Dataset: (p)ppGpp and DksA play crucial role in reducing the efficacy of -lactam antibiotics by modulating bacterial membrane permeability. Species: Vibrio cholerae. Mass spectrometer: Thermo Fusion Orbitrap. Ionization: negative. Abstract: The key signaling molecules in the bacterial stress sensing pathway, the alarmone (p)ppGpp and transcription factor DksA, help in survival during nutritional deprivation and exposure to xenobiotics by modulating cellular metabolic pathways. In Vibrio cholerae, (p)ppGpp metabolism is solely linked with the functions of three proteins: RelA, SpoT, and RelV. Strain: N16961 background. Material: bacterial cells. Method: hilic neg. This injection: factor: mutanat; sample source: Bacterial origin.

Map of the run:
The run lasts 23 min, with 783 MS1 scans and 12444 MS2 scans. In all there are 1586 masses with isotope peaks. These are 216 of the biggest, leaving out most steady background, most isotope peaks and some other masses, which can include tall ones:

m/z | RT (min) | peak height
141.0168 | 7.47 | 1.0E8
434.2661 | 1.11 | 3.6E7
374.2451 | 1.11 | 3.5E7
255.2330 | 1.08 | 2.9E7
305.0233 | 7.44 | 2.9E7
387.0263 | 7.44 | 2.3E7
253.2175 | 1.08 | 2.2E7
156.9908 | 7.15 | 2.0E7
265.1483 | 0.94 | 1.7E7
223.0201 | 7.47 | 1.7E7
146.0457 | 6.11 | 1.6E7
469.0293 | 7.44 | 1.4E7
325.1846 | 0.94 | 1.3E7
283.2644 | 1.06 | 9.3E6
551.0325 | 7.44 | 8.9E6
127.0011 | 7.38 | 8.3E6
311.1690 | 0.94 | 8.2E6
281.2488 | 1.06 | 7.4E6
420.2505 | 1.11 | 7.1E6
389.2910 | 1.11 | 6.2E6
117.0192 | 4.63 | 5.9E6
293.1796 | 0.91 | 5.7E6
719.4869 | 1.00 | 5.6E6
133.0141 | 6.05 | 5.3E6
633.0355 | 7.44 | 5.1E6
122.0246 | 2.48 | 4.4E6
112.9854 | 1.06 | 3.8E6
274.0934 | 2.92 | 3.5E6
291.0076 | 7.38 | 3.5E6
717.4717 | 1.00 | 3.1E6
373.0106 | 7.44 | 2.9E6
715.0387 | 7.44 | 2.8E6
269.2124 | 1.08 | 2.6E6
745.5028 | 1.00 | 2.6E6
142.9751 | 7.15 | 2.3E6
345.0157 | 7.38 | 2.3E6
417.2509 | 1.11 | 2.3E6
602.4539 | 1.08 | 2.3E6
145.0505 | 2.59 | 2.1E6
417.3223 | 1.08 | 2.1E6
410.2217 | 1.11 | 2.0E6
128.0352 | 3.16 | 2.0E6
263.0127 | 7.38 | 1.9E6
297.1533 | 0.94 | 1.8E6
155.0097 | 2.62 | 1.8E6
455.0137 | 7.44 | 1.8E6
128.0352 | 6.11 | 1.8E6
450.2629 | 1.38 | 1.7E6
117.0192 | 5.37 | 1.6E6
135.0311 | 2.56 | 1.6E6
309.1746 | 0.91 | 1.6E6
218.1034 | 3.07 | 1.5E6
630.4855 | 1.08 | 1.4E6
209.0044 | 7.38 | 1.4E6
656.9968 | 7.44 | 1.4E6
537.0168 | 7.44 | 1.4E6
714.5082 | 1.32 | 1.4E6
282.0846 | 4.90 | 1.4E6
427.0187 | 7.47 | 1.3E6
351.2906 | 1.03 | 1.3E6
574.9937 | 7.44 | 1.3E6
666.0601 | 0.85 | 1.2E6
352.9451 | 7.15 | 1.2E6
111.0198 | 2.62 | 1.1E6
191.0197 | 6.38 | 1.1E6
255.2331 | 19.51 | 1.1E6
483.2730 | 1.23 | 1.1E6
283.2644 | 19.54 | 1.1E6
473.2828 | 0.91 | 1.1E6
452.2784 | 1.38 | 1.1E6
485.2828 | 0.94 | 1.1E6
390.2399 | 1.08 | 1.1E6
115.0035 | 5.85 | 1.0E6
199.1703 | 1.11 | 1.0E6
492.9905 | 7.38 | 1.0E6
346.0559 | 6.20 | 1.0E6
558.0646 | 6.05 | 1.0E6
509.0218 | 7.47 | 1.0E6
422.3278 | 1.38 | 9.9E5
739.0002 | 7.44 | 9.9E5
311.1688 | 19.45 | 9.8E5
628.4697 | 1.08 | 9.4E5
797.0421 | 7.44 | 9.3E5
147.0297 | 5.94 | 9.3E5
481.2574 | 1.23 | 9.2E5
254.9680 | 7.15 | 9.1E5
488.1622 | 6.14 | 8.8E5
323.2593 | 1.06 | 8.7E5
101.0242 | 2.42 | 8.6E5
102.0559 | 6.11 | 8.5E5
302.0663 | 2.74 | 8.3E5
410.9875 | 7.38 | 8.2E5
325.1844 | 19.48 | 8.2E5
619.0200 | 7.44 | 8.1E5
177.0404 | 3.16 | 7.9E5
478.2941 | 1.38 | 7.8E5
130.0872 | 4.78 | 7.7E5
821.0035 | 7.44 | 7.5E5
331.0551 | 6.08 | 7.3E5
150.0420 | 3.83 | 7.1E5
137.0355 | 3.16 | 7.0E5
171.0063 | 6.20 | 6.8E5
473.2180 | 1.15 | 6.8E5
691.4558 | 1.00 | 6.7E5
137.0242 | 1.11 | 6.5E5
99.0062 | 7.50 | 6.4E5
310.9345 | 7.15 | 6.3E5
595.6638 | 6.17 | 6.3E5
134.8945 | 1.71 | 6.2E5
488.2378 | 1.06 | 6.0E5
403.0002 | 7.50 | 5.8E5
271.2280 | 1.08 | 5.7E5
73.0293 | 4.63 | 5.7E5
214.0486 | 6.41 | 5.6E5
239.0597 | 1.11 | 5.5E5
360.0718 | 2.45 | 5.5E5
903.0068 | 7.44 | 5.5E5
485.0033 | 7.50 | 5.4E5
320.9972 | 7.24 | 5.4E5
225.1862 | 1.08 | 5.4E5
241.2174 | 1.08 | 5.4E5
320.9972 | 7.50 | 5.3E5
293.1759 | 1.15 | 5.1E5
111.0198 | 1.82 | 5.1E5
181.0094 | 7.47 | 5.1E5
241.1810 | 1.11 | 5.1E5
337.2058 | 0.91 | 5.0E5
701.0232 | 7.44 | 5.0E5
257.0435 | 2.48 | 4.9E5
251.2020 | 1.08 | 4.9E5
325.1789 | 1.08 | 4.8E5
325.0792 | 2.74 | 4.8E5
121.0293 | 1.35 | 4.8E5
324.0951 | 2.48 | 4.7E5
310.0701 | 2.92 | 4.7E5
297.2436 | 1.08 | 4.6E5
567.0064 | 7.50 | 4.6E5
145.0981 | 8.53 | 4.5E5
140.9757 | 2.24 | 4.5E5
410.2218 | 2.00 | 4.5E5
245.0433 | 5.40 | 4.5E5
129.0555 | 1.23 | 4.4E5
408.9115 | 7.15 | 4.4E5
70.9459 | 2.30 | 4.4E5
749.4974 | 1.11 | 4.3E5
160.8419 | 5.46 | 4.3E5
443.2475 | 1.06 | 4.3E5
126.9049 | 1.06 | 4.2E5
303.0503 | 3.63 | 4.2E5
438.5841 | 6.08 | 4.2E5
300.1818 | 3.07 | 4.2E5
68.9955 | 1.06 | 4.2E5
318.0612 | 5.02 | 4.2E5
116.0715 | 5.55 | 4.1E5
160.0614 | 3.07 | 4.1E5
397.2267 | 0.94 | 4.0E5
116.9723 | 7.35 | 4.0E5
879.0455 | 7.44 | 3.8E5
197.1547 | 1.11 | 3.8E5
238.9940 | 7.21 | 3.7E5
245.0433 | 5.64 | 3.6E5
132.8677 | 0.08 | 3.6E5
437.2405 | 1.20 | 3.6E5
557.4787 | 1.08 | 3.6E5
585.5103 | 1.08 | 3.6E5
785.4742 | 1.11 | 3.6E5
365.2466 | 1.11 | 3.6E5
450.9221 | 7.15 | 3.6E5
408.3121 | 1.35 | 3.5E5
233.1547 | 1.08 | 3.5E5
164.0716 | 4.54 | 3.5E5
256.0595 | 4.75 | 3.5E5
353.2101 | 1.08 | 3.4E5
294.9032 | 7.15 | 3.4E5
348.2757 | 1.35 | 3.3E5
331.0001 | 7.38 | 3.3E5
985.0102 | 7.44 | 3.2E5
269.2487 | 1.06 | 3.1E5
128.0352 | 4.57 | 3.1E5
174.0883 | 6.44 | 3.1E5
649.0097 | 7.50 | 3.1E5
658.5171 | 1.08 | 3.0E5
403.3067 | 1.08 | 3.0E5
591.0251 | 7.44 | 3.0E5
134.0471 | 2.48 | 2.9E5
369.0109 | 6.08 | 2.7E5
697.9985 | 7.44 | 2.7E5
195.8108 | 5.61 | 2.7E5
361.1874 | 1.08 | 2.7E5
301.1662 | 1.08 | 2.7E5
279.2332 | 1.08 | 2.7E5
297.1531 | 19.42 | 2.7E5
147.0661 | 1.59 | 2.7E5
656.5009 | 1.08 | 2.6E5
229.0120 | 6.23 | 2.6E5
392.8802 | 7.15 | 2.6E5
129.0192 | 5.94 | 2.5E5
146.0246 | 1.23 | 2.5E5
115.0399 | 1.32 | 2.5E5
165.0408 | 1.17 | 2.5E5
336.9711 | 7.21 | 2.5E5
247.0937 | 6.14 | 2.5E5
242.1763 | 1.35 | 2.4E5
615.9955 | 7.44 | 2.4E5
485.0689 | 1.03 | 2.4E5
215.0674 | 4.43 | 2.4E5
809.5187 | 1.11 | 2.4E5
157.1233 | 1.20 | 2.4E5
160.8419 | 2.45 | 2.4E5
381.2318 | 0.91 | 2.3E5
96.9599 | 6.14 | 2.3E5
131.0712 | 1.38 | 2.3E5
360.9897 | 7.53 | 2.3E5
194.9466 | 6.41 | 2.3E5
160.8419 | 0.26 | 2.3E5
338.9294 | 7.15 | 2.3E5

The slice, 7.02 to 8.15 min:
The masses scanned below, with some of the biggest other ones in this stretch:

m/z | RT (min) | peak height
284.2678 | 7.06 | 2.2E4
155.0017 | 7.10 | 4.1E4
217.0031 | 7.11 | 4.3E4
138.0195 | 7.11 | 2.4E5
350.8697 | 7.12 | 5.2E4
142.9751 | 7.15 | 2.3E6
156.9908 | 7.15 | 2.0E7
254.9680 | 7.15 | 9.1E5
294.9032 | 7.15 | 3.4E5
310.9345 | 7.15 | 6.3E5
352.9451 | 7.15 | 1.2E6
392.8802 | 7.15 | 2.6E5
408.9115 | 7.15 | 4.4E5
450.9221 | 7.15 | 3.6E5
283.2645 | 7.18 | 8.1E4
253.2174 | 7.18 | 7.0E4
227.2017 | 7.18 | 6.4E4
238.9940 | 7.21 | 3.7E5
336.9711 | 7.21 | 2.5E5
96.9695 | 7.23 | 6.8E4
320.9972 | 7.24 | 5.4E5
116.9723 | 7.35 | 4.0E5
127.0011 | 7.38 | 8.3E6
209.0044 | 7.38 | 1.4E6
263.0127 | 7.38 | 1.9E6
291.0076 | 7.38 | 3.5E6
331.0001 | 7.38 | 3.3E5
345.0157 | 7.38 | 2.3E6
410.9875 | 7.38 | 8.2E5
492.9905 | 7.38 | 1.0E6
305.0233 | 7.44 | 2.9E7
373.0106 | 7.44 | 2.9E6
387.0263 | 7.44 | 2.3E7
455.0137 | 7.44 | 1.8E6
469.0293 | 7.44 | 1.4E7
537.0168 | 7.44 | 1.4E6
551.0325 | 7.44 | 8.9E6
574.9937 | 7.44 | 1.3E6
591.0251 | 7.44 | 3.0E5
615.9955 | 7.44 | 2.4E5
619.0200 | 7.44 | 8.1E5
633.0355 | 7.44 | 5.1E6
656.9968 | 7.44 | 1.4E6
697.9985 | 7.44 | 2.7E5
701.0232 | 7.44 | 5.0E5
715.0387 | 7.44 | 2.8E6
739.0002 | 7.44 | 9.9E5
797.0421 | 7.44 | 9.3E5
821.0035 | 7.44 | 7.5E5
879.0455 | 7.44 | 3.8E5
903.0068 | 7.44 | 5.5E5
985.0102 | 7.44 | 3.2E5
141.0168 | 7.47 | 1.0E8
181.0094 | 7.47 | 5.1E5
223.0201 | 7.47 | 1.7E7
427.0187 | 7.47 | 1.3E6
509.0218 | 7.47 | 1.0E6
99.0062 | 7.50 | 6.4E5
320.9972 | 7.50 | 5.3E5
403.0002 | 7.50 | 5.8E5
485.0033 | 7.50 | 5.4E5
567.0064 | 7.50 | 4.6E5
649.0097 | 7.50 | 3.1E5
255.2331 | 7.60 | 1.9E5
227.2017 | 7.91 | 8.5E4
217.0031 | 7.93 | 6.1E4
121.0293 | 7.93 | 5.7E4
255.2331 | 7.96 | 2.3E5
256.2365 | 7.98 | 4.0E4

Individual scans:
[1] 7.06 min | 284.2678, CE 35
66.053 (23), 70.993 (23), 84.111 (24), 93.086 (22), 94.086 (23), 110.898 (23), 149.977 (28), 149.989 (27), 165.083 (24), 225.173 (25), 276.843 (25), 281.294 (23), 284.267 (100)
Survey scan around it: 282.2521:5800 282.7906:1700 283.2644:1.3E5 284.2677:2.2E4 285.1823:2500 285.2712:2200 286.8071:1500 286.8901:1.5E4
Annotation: Best ion formula, uncertain: C18H35O2-. The selected precursor is its M+1 isotope peak.

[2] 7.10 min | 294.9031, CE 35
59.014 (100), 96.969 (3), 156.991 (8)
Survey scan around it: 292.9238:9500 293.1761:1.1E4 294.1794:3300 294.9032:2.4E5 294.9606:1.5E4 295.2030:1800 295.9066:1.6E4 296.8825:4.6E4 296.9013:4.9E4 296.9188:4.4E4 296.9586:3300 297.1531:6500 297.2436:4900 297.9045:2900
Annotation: Probably not a sample metabolite as such: salt cluster ion, C4H6O8ClK2-.

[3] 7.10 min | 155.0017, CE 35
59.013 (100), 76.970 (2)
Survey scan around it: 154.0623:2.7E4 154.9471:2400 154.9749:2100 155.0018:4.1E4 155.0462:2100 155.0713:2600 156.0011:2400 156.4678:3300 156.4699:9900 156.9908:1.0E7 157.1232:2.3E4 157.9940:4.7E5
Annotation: Best ion formula, uncertain: C3H7O5S-. The call may need more than this one scan.
Candidates for C3H8O5S [M-H]-, with the chance of each: 45% LLQ, O=S(=O)(O)CC(O)CO; 3% 2,2-dihydroxypropane-1-sulfonic acid, CC(O)(O)CS(=O)(=O)O; 52% something else
Peak formulas, by exact mass: 59.013 C2H3O2- (loss of CH4O3S)

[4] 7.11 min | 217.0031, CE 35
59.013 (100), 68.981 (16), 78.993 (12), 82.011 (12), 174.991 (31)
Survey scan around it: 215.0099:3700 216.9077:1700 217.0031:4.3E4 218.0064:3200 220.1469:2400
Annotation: Precursor loses C2H2O to 174.991. Formula: undetermined. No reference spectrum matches.

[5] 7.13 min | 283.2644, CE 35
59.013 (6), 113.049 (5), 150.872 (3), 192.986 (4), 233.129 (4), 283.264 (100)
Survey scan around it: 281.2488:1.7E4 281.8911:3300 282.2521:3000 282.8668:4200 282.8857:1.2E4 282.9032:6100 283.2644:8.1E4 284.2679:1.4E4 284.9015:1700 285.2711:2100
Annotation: Ion formula C18H35O2-; adduct and structure open.

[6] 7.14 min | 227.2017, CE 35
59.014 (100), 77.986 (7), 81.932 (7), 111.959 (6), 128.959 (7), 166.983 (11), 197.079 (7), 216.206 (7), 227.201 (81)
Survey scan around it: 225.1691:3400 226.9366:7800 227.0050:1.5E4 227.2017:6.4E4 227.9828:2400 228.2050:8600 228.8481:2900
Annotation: C14H27O2-; most likely C14H28O2 as [M-H]-. No structure assigned. This scan alone may not settle the call.
Candidates for C14H28O2 [M-H]-, with the chance of each: 22% Dodecyl acetate, CCCCCCCCCCCCOC(C)=O; 5% dodecan-6-yl acetate, CCCCCCC(CCCCC)OC(C)=O; 3% 10-methylundecyl acetate, CC(=O)OCCCCCCCCCC(C)C; 70% something else
Peak formulas, by exact mass: 59.014 C2H3O2-; 227.201 precursor

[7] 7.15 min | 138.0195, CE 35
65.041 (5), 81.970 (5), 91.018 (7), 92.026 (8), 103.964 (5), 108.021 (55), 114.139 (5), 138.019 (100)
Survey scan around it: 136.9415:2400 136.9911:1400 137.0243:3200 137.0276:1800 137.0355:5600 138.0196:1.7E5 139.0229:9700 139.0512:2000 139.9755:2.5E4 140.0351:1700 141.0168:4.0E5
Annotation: C6H4NO3-; most likely C6H5NO3 as [M-H]-. No structure assigned.

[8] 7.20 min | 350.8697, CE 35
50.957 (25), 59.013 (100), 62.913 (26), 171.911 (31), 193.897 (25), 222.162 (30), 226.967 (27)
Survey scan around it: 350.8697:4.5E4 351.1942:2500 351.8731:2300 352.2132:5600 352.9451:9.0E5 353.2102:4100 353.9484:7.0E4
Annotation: Likely inorganic or metal-containing ion.

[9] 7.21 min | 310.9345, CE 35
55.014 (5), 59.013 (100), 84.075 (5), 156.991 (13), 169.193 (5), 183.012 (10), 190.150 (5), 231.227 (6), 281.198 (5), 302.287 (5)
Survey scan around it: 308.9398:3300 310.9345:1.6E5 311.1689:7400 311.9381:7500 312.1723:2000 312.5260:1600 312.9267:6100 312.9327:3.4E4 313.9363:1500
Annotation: Probably not a sample metabolite as such: salt cluster ion, C4H10O9PK2-.

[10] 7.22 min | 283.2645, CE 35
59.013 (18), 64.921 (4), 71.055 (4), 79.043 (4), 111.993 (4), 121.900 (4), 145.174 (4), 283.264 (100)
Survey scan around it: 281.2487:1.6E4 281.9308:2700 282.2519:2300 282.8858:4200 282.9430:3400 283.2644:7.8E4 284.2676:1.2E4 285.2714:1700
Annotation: Ion formula C18H35O2-; adduct and structure open.

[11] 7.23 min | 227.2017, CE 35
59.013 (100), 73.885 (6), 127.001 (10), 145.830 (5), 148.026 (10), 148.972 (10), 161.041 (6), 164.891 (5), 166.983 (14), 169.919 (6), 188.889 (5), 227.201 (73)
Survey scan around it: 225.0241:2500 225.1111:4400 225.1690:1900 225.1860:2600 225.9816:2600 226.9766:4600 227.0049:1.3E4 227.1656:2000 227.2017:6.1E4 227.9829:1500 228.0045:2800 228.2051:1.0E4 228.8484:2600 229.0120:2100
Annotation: Ion formula C14H27O2-; adduct and structure open. This scan alone may not settle the call.
Candidates for C14H28O2 [M-H]-, with the chance of each: 22% Dodecyl acetate, CCCCCCCCCCCCOC(C)=O; 4% dodecan-6-yl acetate, CCCCCCC(CCCCC)OC(C)=O; 74% something else
Peak formulas, by exact mass: 59.013 C2H3O2-; 227.201 precursor

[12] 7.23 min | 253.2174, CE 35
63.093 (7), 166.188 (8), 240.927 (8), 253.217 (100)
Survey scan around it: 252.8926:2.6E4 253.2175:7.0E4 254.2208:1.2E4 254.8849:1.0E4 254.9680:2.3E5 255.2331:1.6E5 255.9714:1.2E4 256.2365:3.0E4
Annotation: Best ion formula, uncertain: C16H29O2-.

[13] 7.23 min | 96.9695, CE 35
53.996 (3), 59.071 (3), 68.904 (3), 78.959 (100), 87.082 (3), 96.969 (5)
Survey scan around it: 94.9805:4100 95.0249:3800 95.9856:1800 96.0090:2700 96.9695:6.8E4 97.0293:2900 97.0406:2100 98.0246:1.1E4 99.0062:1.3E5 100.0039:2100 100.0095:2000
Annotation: Likely inorganic or metal-containing ion.

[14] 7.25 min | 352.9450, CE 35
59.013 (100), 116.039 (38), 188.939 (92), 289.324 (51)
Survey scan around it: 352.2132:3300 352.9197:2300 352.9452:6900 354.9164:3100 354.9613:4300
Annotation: Probably not a sample metabolite as such: salt cluster ion, C6H12O10PK2-. This scan alone may not settle the call.

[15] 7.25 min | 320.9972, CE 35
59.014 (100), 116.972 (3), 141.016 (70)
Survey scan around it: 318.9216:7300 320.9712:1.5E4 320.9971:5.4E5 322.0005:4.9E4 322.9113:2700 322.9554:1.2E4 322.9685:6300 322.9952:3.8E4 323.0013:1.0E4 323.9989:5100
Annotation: Probably not a sample metabolite as such: salt cluster ion, C8H12O8Na2K-.

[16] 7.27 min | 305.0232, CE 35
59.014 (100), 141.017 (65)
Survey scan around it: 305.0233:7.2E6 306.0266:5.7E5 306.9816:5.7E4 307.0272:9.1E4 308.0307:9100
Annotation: Probably not a sample metabolite as such: salt cluster ion, C8H12O8Na3-.

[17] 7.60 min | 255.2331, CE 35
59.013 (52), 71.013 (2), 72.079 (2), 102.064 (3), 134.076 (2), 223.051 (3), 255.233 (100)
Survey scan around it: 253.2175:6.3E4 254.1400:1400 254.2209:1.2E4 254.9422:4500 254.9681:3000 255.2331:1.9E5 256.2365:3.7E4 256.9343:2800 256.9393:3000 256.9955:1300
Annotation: C16H31O2-; most likely C16H32O2 as [M-H]-. No structure assigned.
Peak formulas, by exact mass: 59.013 C2H3O2-; 255.233 precursor

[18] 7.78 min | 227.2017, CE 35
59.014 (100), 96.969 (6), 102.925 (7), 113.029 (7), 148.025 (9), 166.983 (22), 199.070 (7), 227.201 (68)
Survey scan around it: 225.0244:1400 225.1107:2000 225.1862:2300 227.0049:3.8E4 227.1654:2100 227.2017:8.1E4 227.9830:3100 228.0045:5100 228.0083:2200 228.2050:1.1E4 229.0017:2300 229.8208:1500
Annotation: C14H27O2-; most likely C14H28O2 as [M-H]-. No structure assigned. Likely class: Fatty Acyls.
Candidates for C14H28O2 [M-H]-, with the chance of each: 11% Dodecyl acetate, CCCCCCCCCCCCOC(C)=O; 10% Myristic acid, CCCCCCCCCCCCCC(=O)O; 79% something else
Peak formulas, by exact mass: 59.014 C2H3O2-; 227.201 precursor

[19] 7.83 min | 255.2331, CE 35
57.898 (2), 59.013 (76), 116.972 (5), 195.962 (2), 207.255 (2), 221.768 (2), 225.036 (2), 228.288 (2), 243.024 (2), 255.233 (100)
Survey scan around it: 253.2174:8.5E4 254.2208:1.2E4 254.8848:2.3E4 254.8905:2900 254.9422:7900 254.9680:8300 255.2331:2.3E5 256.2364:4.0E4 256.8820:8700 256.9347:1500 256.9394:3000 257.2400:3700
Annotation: C16H31O2-; most likely C16H32O2 as [M-H]-. No structure assigned.
Peak formulas, by exact mass: 59.013 C2H3O2-; 255.233 precursor

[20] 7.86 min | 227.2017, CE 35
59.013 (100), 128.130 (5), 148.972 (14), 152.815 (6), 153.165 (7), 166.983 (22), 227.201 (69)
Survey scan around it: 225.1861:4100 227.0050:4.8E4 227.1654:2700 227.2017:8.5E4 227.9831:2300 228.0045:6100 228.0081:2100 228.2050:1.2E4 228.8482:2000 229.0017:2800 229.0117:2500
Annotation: C14H27O2-; most likely C14H28O2 as [M-H]-. No structure assigned.
Candidates for C14H28O2 [M-H]-, with the chance of each: 11% Dodecyl acetate, CCCCCCCCCCCCOC(C)=O; 10% Myristic acid, CCCCCCCCCCCCCC(=O)O; 79% something else
Peak formulas, by exact mass: 59.013 C2H3O2-; 153.165 C11H21- (loss of C3H6O2); 227.201 precursor

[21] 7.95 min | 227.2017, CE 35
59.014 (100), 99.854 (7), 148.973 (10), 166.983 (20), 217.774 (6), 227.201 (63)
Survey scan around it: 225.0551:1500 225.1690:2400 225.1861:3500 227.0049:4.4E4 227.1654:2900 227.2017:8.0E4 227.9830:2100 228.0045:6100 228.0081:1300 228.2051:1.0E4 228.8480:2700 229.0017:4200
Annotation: C14H27O2-; most likely C14H28O2 as [M-H]-. No structure assigned.
Candidates for C14H28O2 [M-H]-, with the chance of each: 11% Dodecyl acetate, CCCCCCCCCCCCOC(C)=O; 10% Myristic acid, CCCCCCCCCCCCCC(=O)O; 79% something else
Peak formulas, by exact mass: 59.014 C2H3O2-; 227.201 precursor

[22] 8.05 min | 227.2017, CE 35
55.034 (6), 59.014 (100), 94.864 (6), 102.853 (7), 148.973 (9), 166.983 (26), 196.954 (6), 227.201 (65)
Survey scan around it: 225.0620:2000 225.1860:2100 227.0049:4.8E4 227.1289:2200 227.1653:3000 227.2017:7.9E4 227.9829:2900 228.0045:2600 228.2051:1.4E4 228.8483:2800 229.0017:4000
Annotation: C14H27O2-; most likely C14H28O2 as [M-H]-. No structure assigned. Likely class: Fatty Acyls.
Candidates for C14H28O2 [M-H]-, with the chance of each: 11% Dodecyl acetate, CCCCCCCCCCCCOC(C)=O; 10% Myristic acid, CCCCCCCCCCCCCC(=O)O; 79% something else
Peak formulas, by exact mass: 59.014 C2H3O2-; 227.201 precursor

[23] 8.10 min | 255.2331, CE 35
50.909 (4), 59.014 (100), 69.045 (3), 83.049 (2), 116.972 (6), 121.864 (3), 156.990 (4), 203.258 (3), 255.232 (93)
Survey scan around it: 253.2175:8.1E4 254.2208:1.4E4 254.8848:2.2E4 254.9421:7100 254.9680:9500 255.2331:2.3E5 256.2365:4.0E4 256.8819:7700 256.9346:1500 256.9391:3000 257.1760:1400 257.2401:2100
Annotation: C16H31O2-; most likely C16H32O2 as [M-H]-. No structure assigned. This scan alone may not settle the call.
Candidates for C16H32O2 [M-H]-, with the chance of each: 14% Tetradecyl acetate, CCCCCCCCCCCCCCOC(C)=O; 5% tetradecan-2-yl acetate, CCCCCCCCCCCCC(C)OC(C)=O; 4% tetradecan-7-yl acetate, CCCCCCCC(CCCCCC)OC(C)=O; 3% tetradecan-6-yl acetate, CCCCCCCCC(CCCCC)OC(C)=O; 74% something else
Peak formulas, by exact mass: 59.014 C2H3O2-; 255.232 precursor

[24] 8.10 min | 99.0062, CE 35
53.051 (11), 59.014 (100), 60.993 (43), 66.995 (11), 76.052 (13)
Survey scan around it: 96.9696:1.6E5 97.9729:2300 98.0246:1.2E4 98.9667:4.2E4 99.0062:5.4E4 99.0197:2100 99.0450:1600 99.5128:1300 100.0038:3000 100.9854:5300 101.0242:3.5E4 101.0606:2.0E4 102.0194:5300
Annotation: Probably not a sample metabolite as such: salt cluster ion, C2H4O3Na-. This scan alone may not settle the call.

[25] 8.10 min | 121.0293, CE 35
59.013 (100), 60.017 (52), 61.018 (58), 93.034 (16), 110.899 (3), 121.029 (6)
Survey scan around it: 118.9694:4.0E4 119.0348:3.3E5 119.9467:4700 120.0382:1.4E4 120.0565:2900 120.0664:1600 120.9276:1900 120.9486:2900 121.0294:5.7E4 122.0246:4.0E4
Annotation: C7H5O2-; most likely C7H6O2 as [M-H]-. No structure assigned.

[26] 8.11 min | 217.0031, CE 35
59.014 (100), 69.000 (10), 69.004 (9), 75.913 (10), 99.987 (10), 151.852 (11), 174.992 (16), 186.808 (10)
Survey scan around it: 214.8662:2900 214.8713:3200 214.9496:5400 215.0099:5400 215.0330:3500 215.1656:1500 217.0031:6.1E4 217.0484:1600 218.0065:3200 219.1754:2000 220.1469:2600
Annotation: Precursor loses C2H2O to 174.992. Candidate ion formulas, none certain: C4H11O6P2-, score 0.10. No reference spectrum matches.

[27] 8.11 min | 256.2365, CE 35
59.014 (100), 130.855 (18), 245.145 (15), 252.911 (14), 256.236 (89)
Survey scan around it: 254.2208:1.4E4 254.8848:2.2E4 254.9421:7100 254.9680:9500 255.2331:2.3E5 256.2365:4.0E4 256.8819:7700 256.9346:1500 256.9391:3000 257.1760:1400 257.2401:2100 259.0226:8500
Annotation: C16H31O2-; most likely C16H32O2 as [M-H]-. No structure assigned. The selected precursor is its M+1 isotope peak.

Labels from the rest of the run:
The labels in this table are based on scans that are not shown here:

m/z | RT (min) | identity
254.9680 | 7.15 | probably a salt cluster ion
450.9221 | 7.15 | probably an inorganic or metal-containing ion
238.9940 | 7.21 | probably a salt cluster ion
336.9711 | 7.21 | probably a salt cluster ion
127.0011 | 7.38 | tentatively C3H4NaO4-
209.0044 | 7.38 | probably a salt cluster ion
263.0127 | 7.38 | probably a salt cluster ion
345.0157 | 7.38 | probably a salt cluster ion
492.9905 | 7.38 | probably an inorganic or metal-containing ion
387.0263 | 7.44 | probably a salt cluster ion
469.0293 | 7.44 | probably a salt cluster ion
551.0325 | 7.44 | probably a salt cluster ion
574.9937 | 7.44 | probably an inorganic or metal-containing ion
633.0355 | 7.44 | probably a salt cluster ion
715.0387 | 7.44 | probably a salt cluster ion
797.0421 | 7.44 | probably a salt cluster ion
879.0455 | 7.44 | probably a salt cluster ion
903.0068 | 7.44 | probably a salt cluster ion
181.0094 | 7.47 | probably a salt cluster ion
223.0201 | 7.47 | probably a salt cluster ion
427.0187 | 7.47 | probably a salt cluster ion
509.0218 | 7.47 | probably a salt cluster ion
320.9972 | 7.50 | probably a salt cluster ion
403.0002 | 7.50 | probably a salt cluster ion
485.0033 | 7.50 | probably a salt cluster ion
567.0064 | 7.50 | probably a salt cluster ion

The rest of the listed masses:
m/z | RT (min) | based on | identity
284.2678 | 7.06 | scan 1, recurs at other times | perhaps an isotope peak of C18H35O2- (perhaps background, or a peak's tail)
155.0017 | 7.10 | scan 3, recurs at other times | tentatively C3H7O5S- (perhaps background, or a peak's tail)
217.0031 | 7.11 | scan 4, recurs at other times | unlabelled (perhaps background, or a peak's tail)
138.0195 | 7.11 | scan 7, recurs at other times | probably C6H5NO3 [M-H]- (perhaps background, or a peak's tail)
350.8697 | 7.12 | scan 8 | probably an inorganic or metal-containing ion
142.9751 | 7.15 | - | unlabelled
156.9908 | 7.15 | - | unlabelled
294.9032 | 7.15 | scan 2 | probably a salt cluster ion
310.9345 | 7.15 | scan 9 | probably a salt cluster ion
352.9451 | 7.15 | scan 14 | probably a salt cluster ion
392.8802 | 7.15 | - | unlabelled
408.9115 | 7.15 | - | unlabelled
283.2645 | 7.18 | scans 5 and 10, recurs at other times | probably C18H35O2- (perhaps background, or a peak's tail)
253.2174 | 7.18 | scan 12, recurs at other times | tentatively C16H29O2- (perhaps background, or a peak's tail)
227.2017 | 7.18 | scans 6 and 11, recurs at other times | probably C14H28O2 [M-H]- (perhaps background, or a peak's tail)
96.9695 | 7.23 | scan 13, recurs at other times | probably an inorganic or metal-containing ion (perhaps background, or a peak's tail)
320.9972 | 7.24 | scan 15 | probably a salt cluster ion
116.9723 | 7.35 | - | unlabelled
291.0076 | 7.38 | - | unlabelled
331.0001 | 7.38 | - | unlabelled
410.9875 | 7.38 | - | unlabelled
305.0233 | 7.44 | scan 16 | probably a salt cluster ion
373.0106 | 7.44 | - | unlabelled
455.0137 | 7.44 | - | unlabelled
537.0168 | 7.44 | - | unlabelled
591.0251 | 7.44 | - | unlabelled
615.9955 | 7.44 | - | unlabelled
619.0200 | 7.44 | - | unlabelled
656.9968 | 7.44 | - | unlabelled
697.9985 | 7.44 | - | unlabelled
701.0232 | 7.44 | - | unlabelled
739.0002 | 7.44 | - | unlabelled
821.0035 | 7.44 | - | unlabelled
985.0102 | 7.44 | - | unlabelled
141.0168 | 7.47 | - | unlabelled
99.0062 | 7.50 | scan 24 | probably a salt cluster ion
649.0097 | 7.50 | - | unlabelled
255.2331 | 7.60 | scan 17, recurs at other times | probably C16H32O2 [M-H]- (perhaps background, or a peak's tail)
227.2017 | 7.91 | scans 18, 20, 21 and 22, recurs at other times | probably C14H28O2 [M-H]- (perhaps background, or a peak's tail)
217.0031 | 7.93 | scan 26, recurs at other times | unlabelled (perhaps background, or a peak's tail)
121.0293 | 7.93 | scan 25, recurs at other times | probably C7H6O2 [M-H]- (perhaps background, or a peak's tail)
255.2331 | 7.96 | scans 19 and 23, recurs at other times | probably C16H32O2 [M-H]- (perhaps background, or a peak's tail)
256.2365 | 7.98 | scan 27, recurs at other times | perhaps an isotope peak of C16H31O2- (perhaps background, or a peak's tail)